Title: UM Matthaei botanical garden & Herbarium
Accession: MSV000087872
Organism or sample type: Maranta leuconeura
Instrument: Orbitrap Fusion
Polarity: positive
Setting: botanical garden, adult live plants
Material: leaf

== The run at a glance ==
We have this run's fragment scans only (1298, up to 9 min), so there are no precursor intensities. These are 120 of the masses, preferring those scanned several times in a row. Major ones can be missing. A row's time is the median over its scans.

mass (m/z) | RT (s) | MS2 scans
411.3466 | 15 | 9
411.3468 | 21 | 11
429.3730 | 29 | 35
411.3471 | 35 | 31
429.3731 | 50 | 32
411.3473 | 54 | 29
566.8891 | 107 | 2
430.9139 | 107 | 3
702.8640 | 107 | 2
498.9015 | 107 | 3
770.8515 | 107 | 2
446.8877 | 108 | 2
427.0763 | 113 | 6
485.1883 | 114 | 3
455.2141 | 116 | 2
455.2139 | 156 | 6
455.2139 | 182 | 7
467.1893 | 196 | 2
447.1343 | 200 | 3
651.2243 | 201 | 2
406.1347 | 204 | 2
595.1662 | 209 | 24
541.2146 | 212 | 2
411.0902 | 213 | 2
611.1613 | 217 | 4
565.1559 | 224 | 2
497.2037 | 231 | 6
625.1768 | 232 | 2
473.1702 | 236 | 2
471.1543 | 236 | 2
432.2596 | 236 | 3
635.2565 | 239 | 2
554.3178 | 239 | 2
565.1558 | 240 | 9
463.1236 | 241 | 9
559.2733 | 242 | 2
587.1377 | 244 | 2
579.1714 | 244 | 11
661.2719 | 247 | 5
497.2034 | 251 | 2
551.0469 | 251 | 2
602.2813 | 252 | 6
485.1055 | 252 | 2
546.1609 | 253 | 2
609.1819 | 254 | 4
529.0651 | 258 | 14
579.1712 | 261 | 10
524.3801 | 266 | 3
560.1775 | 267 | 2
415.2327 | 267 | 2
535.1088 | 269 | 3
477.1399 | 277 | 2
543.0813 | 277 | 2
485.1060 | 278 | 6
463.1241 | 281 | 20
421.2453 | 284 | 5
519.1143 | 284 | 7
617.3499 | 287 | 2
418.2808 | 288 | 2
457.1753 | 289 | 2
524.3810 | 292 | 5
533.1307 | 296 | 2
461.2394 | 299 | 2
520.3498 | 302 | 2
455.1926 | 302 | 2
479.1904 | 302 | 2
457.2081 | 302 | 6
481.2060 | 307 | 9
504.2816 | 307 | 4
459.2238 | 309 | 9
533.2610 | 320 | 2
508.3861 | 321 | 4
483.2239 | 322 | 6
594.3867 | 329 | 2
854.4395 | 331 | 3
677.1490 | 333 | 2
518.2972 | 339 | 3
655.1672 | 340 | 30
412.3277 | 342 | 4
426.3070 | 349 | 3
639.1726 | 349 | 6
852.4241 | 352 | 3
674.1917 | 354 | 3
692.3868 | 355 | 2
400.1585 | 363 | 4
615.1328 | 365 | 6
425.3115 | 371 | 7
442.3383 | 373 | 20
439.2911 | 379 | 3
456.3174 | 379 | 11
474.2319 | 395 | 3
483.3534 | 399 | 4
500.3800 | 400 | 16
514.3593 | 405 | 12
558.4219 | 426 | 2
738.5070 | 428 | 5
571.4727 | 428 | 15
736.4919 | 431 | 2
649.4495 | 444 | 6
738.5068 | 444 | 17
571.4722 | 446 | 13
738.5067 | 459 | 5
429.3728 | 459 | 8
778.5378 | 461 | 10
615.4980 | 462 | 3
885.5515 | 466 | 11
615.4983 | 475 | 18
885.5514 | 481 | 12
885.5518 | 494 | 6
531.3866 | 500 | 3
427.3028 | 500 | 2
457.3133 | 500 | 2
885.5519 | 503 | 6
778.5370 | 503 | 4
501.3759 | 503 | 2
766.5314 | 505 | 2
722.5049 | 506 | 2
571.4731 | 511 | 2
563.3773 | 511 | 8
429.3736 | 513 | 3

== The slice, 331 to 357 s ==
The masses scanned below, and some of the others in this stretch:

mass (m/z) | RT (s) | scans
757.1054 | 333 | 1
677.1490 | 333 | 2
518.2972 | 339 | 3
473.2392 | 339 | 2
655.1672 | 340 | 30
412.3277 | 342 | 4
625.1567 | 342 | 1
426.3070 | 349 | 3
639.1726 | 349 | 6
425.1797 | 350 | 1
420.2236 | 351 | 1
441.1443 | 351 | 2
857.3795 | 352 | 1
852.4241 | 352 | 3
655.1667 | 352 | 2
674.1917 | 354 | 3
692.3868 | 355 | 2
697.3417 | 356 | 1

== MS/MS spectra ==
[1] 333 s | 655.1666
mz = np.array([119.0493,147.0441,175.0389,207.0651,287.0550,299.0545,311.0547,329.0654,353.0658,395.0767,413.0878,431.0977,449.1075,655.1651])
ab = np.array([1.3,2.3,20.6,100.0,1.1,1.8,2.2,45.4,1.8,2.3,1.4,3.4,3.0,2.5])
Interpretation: C32H31O15+; most likely C32H30O15 as [M+H]+. No structure assigned. Class: Flavonoids.
Candidates for C32H30O15 [M+H]+, with the chance of each:
COc1cc(C=CC(=O)OC2C(c3c(O)cc4oc(-c5ccc(O)c(O)c5)cc(=O)c4c3O)OC(CO)C(O)C2O)cc(OC)c1O (in silico) (16%)
COc1cc(C=CC(=O)Oc2cc3oc(-c4ccc(O)c(O)c4)cc(=O)c3c(O)c2C2OC(CO)C(O)C(O)C2O)cc(OC)c1O (in silico) (5%)
none of these (79%)
Annotated peaks:
175.0389 C10H7O3+
207.0651 C11H11O4+
329.0654 C17H13O7+
655.1651 C32H31O15+ (precursor)

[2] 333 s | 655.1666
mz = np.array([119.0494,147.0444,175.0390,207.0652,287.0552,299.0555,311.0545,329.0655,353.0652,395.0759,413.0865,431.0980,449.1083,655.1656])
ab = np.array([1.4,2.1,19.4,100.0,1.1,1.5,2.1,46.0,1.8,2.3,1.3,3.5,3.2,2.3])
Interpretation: C32H31O15+; most likely C32H30O15 as [M+H]+. No structure assigned. Class: Flavonoids.
Candidates for C32H30O15 [M+H]+, with the chance of each:
COc1cc(C=CC(=O)OC2C(c3c(O)cc4oc(-c5ccc(O)c(O)c5)cc(=O)c4c3O)OC(CO)C(O)C2O)cc(OC)c1O (in silico) (16%)
COc1cc(C=CC(=O)Oc2cc3oc(-c4ccc(O)c(O)c4)cc(=O)c3c(O)c2C2OC(CO)C(O)C(O)C2O)cc(OC)c1O (in silico) (5%)
none of these (79%)
Annotated peaks:
175.0390 C10H7O3+
207.0652 C11H11O4+
329.0655 C17H13O7+
655.1656 C32H31O15+ (precursor)

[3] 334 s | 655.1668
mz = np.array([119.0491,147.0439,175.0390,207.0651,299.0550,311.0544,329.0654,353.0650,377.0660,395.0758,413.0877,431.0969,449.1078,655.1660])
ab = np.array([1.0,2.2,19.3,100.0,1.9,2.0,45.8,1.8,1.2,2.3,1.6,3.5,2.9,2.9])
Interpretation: C32H31O15+; most likely C32H30O15 as [M+H]+. No structure assigned. Class: Flavonoids.
Candidates for C32H30O15 [M+H]+, with the chance of each:
COc1cc(C=CC(=O)OC2C(c3c(O)cc4oc(-c5ccc(O)c(O)c5)cc(=O)c4c3O)OC(CO)C(O)C2O)cc(OC)c1O (in silico) (16%)
COc1cc(C=CC(=O)Oc2cc3oc(-c4ccc(O)c(O)c4)cc(=O)c3c(O)c2C2OC(CO)C(O)C(O)C2O)cc(OC)c1O (in silico) (5%)
none of these (79%)
Annotated peaks:
175.0390 C10H7O3+
207.0651 C11H11O4+
329.0654 C17H13O7+
655.1660 C32H31O15+ (precursor)

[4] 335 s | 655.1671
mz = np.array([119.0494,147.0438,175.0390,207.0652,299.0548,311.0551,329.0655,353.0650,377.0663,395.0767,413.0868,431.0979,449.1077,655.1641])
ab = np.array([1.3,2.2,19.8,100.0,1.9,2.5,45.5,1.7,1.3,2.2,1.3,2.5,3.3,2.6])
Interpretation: C32H31O15+; most likely C32H30O15 as [M+H]+. No structure assigned. Class: Flavonoids.
Candidates for C32H30O15 [M+H]+, with the chance of each:
COc1cc(C=CC(=O)OC2C(c3c(O)cc4oc(-c5ccc(O)c(O)c5)cc(=O)c4c3O)OC(CO)C(O)C2O)cc(OC)c1O (in silico) (16%)
COc1cc(C=CC(=O)Oc2cc3oc(-c4ccc(O)c(O)c4)cc(=O)c3c(O)c2C2OC(CO)C(O)C(O)C2O)cc(OC)c1O (in silico) (5%)
none of these (79%)
Annotated peaks:
175.0390 C10H7O3+
207.0652 C11H11O4+
329.0655 C17H13O7+
655.1641 C32H31O15+ (precursor)

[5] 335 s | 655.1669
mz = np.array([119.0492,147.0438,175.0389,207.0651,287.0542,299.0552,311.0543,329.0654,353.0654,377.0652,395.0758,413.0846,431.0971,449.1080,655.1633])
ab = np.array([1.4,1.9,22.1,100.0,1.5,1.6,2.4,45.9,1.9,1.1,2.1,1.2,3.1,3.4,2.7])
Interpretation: C32H31O15+; most likely C32H30O15 as [M+H]+. No structure assigned. Class: Flavonoids.
Candidates for C32H30O15 [M+H]+, with the chance of each:
COc1cc(C=CC(=O)OC2C(c3c(O)cc4oc(-c5ccc(O)c(O)c5)cc(=O)c4c3O)OC(CO)C(O)C2O)cc(OC)c1O (in silico) (16%)
COc1cc(C=CC(=O)Oc2cc3oc(-c4ccc(O)c(O)c4)cc(=O)c3c(O)c2C2OC(CO)C(O)C(O)C2O)cc(OC)c1O (in silico) (5%)
none of these (79%)
Annotated peaks:
175.0389 C10H7O3+
207.0651 C11H11O4+
329.0654 C17H13O7+
655.1633 C32H31O15+ (precursor)

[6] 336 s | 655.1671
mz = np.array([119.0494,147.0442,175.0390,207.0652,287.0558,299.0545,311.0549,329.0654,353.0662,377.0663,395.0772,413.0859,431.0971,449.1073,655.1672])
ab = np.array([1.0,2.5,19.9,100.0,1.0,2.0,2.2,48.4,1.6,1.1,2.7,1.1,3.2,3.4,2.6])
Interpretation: C32H31O15+; most likely C32H30O15 as [M+H]+. No structure assigned. Class: Flavonoids.
Candidates for C32H30O15 [M+H]+, with the chance of each:
COc1cc(C=CC(=O)OC2C(c3c(O)cc4oc(-c5ccc(O)c(O)c5)cc(=O)c4c3O)OC(CO)C(O)C2O)cc(OC)c1O (in silico) (16%)
COc1cc(C=CC(=O)Oc2cc3oc(-c4ccc(O)c(O)c4)cc(=O)c3c(O)c2C2OC(CO)C(O)C(O)C2O)cc(OC)c1O (in silico) (5%)
none of these (79%)
Annotated peaks:
175.0390 C10H7O3+
207.0652 C11H11O4+
329.0654 C17H13O7+
655.1672 C32H31O15+ (precursor)

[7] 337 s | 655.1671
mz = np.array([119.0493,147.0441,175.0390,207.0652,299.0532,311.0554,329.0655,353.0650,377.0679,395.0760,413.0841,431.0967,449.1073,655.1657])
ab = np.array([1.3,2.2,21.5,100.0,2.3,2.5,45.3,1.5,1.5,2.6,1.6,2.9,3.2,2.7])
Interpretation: C32H31O15+; most likely C32H30O15 as [M+H]+. No structure assigned. Class: Flavonoids.
Candidates for C32H30O15 [M+H]+, with the chance of each:
COc1cc(C=CC(=O)OC2C(c3c(O)cc4oc(-c5ccc(O)c(O)c5)cc(=O)c4c3O)OC(CO)C(O)C2O)cc(OC)c1O (in silico) (16%)
COc1cc(C=CC(=O)Oc2cc3oc(-c4ccc(O)c(O)c4)cc(=O)c3c(O)c2C2OC(CO)C(O)C(O)C2O)cc(OC)c1O (in silico) (5%)
none of these (79%)
Annotated peaks:
175.0390 C10H7O3+
207.0652 C11H11O4+
329.0655 C17H13O7+
655.1657 C32H31O15+ (precursor)

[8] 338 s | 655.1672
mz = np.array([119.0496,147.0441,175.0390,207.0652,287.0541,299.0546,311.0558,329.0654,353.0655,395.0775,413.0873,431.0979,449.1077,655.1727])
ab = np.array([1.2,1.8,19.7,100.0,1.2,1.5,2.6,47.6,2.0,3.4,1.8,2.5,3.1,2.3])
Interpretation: C32H31O15+; most likely C32H30O15 as [M+H]+. No structure assigned. Class: Flavonoids.
Candidates for C32H30O15 [M+H]+, with the chance of each:
COc1cc(C=CC(=O)OC2C(c3c(O)cc4oc(-c5ccc(O)c(O)c5)cc(=O)c4c3O)OC(CO)C(O)C2O)cc(OC)c1O (in silico) (16%)
COc1cc(C=CC(=O)Oc2cc3oc(-c4ccc(O)c(O)c4)cc(=O)c3c(O)c2C2OC(CO)C(O)C(O)C2O)cc(OC)c1O (in silico) (5%)
none of these (79%)
Annotated peaks:
175.0390 C10H7O3+
207.0652 C11H11O4+
329.0654 C17H13O7+
655.1727 C32H31O15+ (precursor)

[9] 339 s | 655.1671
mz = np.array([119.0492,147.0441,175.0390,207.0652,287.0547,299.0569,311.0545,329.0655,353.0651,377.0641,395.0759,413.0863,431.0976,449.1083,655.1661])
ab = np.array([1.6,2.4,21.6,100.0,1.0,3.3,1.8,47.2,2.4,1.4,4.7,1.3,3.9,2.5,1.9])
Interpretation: C32H31O15+; most likely C32H30O15 as [M+H]+. No structure assigned. Class: Flavonoids.
Candidates for C32H30O15 [M+H]+, with the chance of each:
COc1cc(C=CC(=O)OC2C(c3c(O)cc4oc(-c5ccc(O)c(O)c5)cc(=O)c4c3O)OC(CO)C(O)C2O)cc(OC)c1O (in silico) (16%)
COc1cc(C=CC(=O)Oc2cc3oc(-c4ccc(O)c(O)c4)cc(=O)c3c(O)c2C2OC(CO)C(O)C(O)C2O)cc(OC)c1O (in silico) (5%)
none of these (79%)
Annotated peaks:
175.0390 C10H7O3+
207.0652 C11H11O4+
329.0655 C17H13O7+
395.0759 C21H15O8+
655.1661 C32H31O15+ (precursor)

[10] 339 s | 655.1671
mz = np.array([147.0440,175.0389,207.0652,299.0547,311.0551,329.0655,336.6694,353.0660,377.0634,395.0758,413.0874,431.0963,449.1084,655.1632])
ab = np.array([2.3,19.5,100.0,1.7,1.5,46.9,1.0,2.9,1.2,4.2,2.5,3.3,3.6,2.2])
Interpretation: C32H31O15+; most likely C32H30O15 as [M+H]+. No structure assigned. Class: Flavonoids.
Candidates for C32H30O15 [M+H]+, with the chance of each:
COc1cc(C=CC(=O)OC2C(c3c(O)cc4oc(-c5ccc(O)c(O)c5)cc(=O)c4c3O)OC(CO)C(O)C2O)cc(OC)c1O (in silico) (16%)
COc1cc(C=CC(=O)Oc2cc3oc(-c4ccc(O)c(O)c4)cc(=O)c3c(O)c2C2OC(CO)C(O)C(O)C2O)cc(OC)c1O (in silico) (5%)
none of these (79%)
Annotated peaks:
175.0389 C10H7O3+
207.0652 C11H11O4+
329.0655 C17H13O7+
395.0758 C21H15O8+
655.1632 C32H31O15+ (precursor)

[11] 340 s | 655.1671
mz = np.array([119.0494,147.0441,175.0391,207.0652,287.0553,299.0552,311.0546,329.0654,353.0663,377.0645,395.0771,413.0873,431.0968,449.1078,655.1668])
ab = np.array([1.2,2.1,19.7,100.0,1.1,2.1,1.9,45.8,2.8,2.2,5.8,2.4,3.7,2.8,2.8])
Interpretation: C32H31O15+; most likely C32H30O15 as [M+H]+. No structure assigned. Class: Flavonoids.
Candidates for C32H30O15 [M+H]+, with the chance of each:
COc1cc(C=CC(=O)OC2C(c3c(O)cc4oc(-c5ccc(O)c(O)c5)cc(=O)c4c3O)OC(CO)C(O)C2O)cc(OC)c1O (in silico) (16%)
COc1cc(C=CC(=O)Oc2cc3oc(-c4ccc(O)c(O)c4)cc(=O)c3c(O)c2C2OC(CO)C(O)C(O)C2O)cc(OC)c1O (in silico) (5%)
none of these (79%)
Annotated peaks:
175.0391 C10H7O3+
207.0652 C11H11O4+
329.0654 C17H13O7+
395.0771 C21H15O8+
655.1668 C32H31O15+ (precursor)

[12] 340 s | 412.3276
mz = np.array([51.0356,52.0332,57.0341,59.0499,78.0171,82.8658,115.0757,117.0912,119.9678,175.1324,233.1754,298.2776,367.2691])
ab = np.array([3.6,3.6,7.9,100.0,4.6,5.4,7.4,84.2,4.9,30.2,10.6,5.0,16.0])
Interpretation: C20H46NO7+; most likely C20H42O7 as [M+NH4]+. No structure assigned. Class: Organooxygen compounds.
Candidates for C20H42O7 [M+NH4]+, with the chance of each:
CCOC(C)COC(C)COC(C)COC(C)COC(C)COC(C)CO (24%)
CCOCC(C)OCC(C)OCC(C)OCC(C)OCC(C)OCC(C)O (20%)
none of these (56%)
Annotated peaks:
57.0341 C3H5O+
59.0499 C3H7O+
115.0757 C6H11O2+
117.0912 C6H13O2+
175.1324 C9H19O3+
367.2691 C18H39O7+ loss of C2H7N

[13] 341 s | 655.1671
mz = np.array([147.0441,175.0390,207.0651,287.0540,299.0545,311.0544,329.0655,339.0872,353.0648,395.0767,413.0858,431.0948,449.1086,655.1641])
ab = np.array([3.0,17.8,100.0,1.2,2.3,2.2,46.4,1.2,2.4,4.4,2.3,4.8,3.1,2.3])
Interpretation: C32H31O15+; most likely C32H30O15 as [M+H]+. No structure assigned. Class: Flavonoids.
Candidates for C32H30O15 [M+H]+, with the chance of each:
COc1cc(C=CC(=O)OC2C(c3c(O)cc4oc(-c5ccc(O)c(O)c5)cc(=O)c4c3O)OC(CO)C(O)C2O)cc(OC)c1O (in silico) (16%)
COc1cc(C=CC(=O)Oc2cc3oc(-c4ccc(O)c(O)c4)cc(=O)c3c(O)c2C2OC(CO)C(O)C(O)C2O)cc(OC)c1O (in silico) (5%)
none of these (79%)
Annotated peaks:
175.0390 C10H7O3+
207.0651 C11H11O4+
329.0655 C17H13O7+
395.0767 C21H15O8+
655.1641 C32H31O15+ (precursor)

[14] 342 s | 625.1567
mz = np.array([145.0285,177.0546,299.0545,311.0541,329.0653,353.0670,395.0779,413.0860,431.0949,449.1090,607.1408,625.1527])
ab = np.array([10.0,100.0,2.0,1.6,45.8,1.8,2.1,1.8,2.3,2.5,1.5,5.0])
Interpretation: Tentatively COc1cc(C=CC(=O)OC2C(c3c(O)cc4oc(-c5ccc(O)c(O)c5)cc(=O)c4c3O)OC(CO)C(O)C2O)ccc1O or a related isomer (C31H28O14, [M+H]+). Class: Flavonoids.
Candidates for C31H28O14 [M+H]+, with the chance of each:
COc1cc(C=CC(=O)OC2C(c3c(O)cc4oc(-c5ccc(O)c(O)c5)cc(=O)c4c3O)OC(CO)C(O)C2O)ccc1O (22%)
2''-O-Feruloylorientin, COc1cc(C=CC(=O)OC2C(c3c(O)cc(O)c4c(=O)cc(-c5ccc(O)c(O)c5)oc34)OC(CO)C(O)C2O)ccc1O (4%)
COc1cc(C=CC(=O)OCC2OC(c3c(O)cc4oc(-c5ccc(O)c(O)c5)cc(=O)c4c3O)C(O)C(O)C2O)ccc1O (4%)
none of these (70%)
Annotated peaks:
145.0285 C9H5O2+
177.0546 C10H9O3+
329.0653 C17H13O7+
625.1527 C31H29O14+ (precursor)

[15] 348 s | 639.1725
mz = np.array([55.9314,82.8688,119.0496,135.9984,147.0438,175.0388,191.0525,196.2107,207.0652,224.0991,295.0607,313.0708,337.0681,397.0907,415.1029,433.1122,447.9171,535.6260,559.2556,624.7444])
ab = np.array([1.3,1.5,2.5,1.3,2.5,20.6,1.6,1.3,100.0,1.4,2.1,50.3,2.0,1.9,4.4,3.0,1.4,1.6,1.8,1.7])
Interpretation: Tentatively COc1cc(C=CC(=O)OC2C(c3c(O)cc4oc(-c5ccc(O)cc5)cc(=O)c4c3O)OC(CO)C(O)C2O)cc(OC)c1O or a related isomer (C32H30O14, [M+H]+). Class: Flavonoids.
Candidates for C32H30O14 [M+H]+, with the chance of each:
COc1cc(C=CC(=O)OC2C(c3c(O)cc4oc(-c5ccc(O)cc5)cc(=O)c4c3O)OC(CO)C(O)C2O)cc(OC)c1O (35%)
COc1cc(C=CC(=O)Oc2cc3oc(-c4ccc(O)cc4)cc(=O)c3c(O)c2C2OC(CO)C(O)C(O)C2O)cc(OC)c1O (4%)
COc1cc(C=CC(=O)OCC2OC(c3c(O)cc4oc(-c5ccc(O)cc5)cc(=O)c4c3O)C(O)C(O)C2O)cc(OC)c1O (in silico) (3%)
none of these (58%)
Annotated peaks:
175.0388 C10H7O3+
207.0652 C11H11O4+
313.0708 C17H13O6+
415.1029 C21H19O9+

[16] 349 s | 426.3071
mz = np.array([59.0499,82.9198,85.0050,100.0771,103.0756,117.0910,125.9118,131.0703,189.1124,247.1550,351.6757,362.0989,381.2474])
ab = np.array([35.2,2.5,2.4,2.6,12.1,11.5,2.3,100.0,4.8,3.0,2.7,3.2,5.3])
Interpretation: Ion formula probably C20H44NO8+.
Annotated peaks:
59.0499 C3H7O+
103.0756 C5H11O2+
117.0910 C6H13O2+
131.0703 C6H11O3+
189.1124 C9H17O4+
381.2474 C18H37O8+ loss of C2H7N

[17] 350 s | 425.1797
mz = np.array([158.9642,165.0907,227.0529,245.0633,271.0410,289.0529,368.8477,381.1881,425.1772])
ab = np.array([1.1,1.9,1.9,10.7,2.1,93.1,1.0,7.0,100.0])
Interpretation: C19H30NaO9+; most likely C19H30O9 as [M+Na]+. No structure assigned.
Annotated peaks:
245.0633 C8H14NaO7+
289.0529 C9H14NaO9+
381.1881 C18H30NaO7+ loss of CO2
425.1772 C19H30NaO9+ (precursor)

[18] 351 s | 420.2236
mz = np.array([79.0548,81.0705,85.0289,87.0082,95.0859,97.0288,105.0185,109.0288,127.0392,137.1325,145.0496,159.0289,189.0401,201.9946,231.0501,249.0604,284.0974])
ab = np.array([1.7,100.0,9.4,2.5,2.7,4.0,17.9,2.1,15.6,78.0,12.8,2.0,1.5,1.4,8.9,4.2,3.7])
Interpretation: Appears at about the same time as scan 17, and the two masses fit one molecule, C19H30O9, as [M+Na]+ there and [M+NH4]+ here. So this ion is probably C19H34NO9+.
Candidates for C19H30O9 [M+NH4]+, with the chance of each:
C=CC(C)(CCC=C(C)C)OC1OC(COC(=O)CC(=O)O)C(O)C(O)C1O (44%)
CC(C)=CCCC(C)=CCOC1OC(COC(=O)CC(=O)O)C(O)C(O)C1O (33%)
none of these (23%)
Annotated peaks:
81.0705 C6H9+
85.0289 C4H5O2+
97.0288 C5H5O2+
105.0185 C3H5O4+
127.0392 C6H7O3+
137.1325 C10H17+
145.0496 C6H9O4+
231.0501 C9H11O7+
249.0604 C9H13O8+

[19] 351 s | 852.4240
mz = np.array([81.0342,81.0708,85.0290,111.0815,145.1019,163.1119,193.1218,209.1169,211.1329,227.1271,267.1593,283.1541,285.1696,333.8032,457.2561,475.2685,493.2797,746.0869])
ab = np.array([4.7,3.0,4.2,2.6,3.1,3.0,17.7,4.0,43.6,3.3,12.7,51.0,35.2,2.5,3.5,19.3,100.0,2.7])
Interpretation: C39H66NO19+; most likely C39H62O19 as [M+NH4]+. No structure assigned.
Annotated peaks:
81.0342 C5H5O+
85.0290 C4H5O2+
193.1218 C12H17O2+
209.1169 C12H17O3+
211.1329 C12H19O3+
267.1593 C15H23O4+
283.1541 C15H23O5+
285.1696 C15H25O5+
475.2685 C27H39O7+
493.2797 C27H41O8+

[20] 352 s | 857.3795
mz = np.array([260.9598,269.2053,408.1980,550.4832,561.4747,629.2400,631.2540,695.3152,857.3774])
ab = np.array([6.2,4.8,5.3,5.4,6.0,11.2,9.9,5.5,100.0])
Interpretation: Appears at about the same time as scan 19, and together they fit one molecule, C39H62O19, as [M+NH4]+ there and [M+Na]+ here. So this ion is probably C39H62NaO19+.

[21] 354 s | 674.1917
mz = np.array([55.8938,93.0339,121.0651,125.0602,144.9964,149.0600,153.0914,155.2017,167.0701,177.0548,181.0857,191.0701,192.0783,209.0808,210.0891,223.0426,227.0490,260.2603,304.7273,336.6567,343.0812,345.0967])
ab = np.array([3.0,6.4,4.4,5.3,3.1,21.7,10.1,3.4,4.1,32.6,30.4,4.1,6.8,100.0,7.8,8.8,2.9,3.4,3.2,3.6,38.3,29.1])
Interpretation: Ranked ion formulas (unconfirmed): C28H36NO18+, score 0.85. Top candidate: [M+NH4]+ of C28H32O18. Assuming C28H36NO18+: peaks explained: 345.0967 C18H17O7+, 343.0812 C18H15O7+, 209.0808 C11H13O4+, 191.0701 C11H11O3+, 181.0857 C10H13O3+, 177.0548 C10H9O3+, 167.0701 C9H11O3+, 153.0914 C9H13O2+, 149.0600 C9H9O2+, 125.0602 C7H9O2+, 121.0651 C8H9O+, 93.0339 C6H5O+. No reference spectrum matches.

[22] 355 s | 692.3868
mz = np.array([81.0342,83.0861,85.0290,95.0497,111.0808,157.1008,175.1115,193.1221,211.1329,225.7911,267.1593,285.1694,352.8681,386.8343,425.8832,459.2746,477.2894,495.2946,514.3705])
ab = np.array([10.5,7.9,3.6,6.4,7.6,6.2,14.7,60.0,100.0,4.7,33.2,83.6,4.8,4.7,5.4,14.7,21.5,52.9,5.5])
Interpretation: Likely the lipid MGDG 24:4;O4 (C33H54O14, [M+NH4]+).
Annotated peaks:
81.0342 C5H5O+
83.0861 C6H11+
95.0497 C6H7O+
111.0808 C7H11O+
157.1008 C12H13+
175.1115 C12H15O+
193.1221 C12H17O2+
211.1329 C12H19O3+
267.1593 C15H23O4+
285.1694 C15H25O5+
495.2946 C27H43O8+

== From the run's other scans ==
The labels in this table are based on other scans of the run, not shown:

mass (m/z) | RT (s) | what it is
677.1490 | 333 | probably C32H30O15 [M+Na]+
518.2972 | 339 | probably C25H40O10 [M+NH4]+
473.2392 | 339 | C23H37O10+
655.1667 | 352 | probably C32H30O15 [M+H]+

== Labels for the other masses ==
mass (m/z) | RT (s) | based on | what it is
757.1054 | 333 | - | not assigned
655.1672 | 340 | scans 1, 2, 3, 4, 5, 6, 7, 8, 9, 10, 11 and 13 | probably C32H30O15 [M+H]+
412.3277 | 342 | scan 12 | probably C20H42O7 [M+NH4]+
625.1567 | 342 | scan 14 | tentatively COc1cc(C=CC(=O)OC2C(c3c(O)cc4oc(-c5ccc(O)c(O)c5)cc(=O)c4c3O)OC(CO)C(O)C2O)ccc1O or an isomer, C31H28O14 [M+H]+
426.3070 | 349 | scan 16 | tentatively C20H44NO8+
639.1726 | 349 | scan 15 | tentatively COc1cc(C=CC(=O)OC2C(c3c(O)cc4oc(-c5ccc(O)cc5)cc(=O)c4c3O)OC(CO)C(O)C2O)cc(OC)c1O or an isomer, C32H30O14 [M+H]+
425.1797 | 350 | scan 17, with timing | probably [M+Na]+ of the molecule that gives 420.2236 (C19H30O9)
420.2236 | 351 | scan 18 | probably C19H30O9 [M+NH4]+
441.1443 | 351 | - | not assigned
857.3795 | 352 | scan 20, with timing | probably [M+Na]+ of the molecule that gives 852.4241 (C39H62O19)
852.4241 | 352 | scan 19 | probably C39H62O19 [M+NH4]+
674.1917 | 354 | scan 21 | not assigned
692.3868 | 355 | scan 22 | likely MGDG 24:4;O4, C33H54O14 [M+NH4]+
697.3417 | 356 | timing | probably [M+Na]+ of the molecule that gives 692.3868 (likely MGDG 24:4;O4)

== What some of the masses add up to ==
- At 351 s, 2 masses probably come from one molecule, C19H30O9: 420.2236 [M+NH4]+ and 425.1797 [M+Na]+.
- At 352 s, 2 masses probably come from one molecule, C39H62O19: 852.4241 [M+NH4]+ and 857.3795 [M+Na]+.
- At 355 s, 2 masses probably come from one molecule, likely MGDG 24:4;O4 (C33H54O14): 692.3868 [M+NH4]+ and 697.3417 [M+Na]+.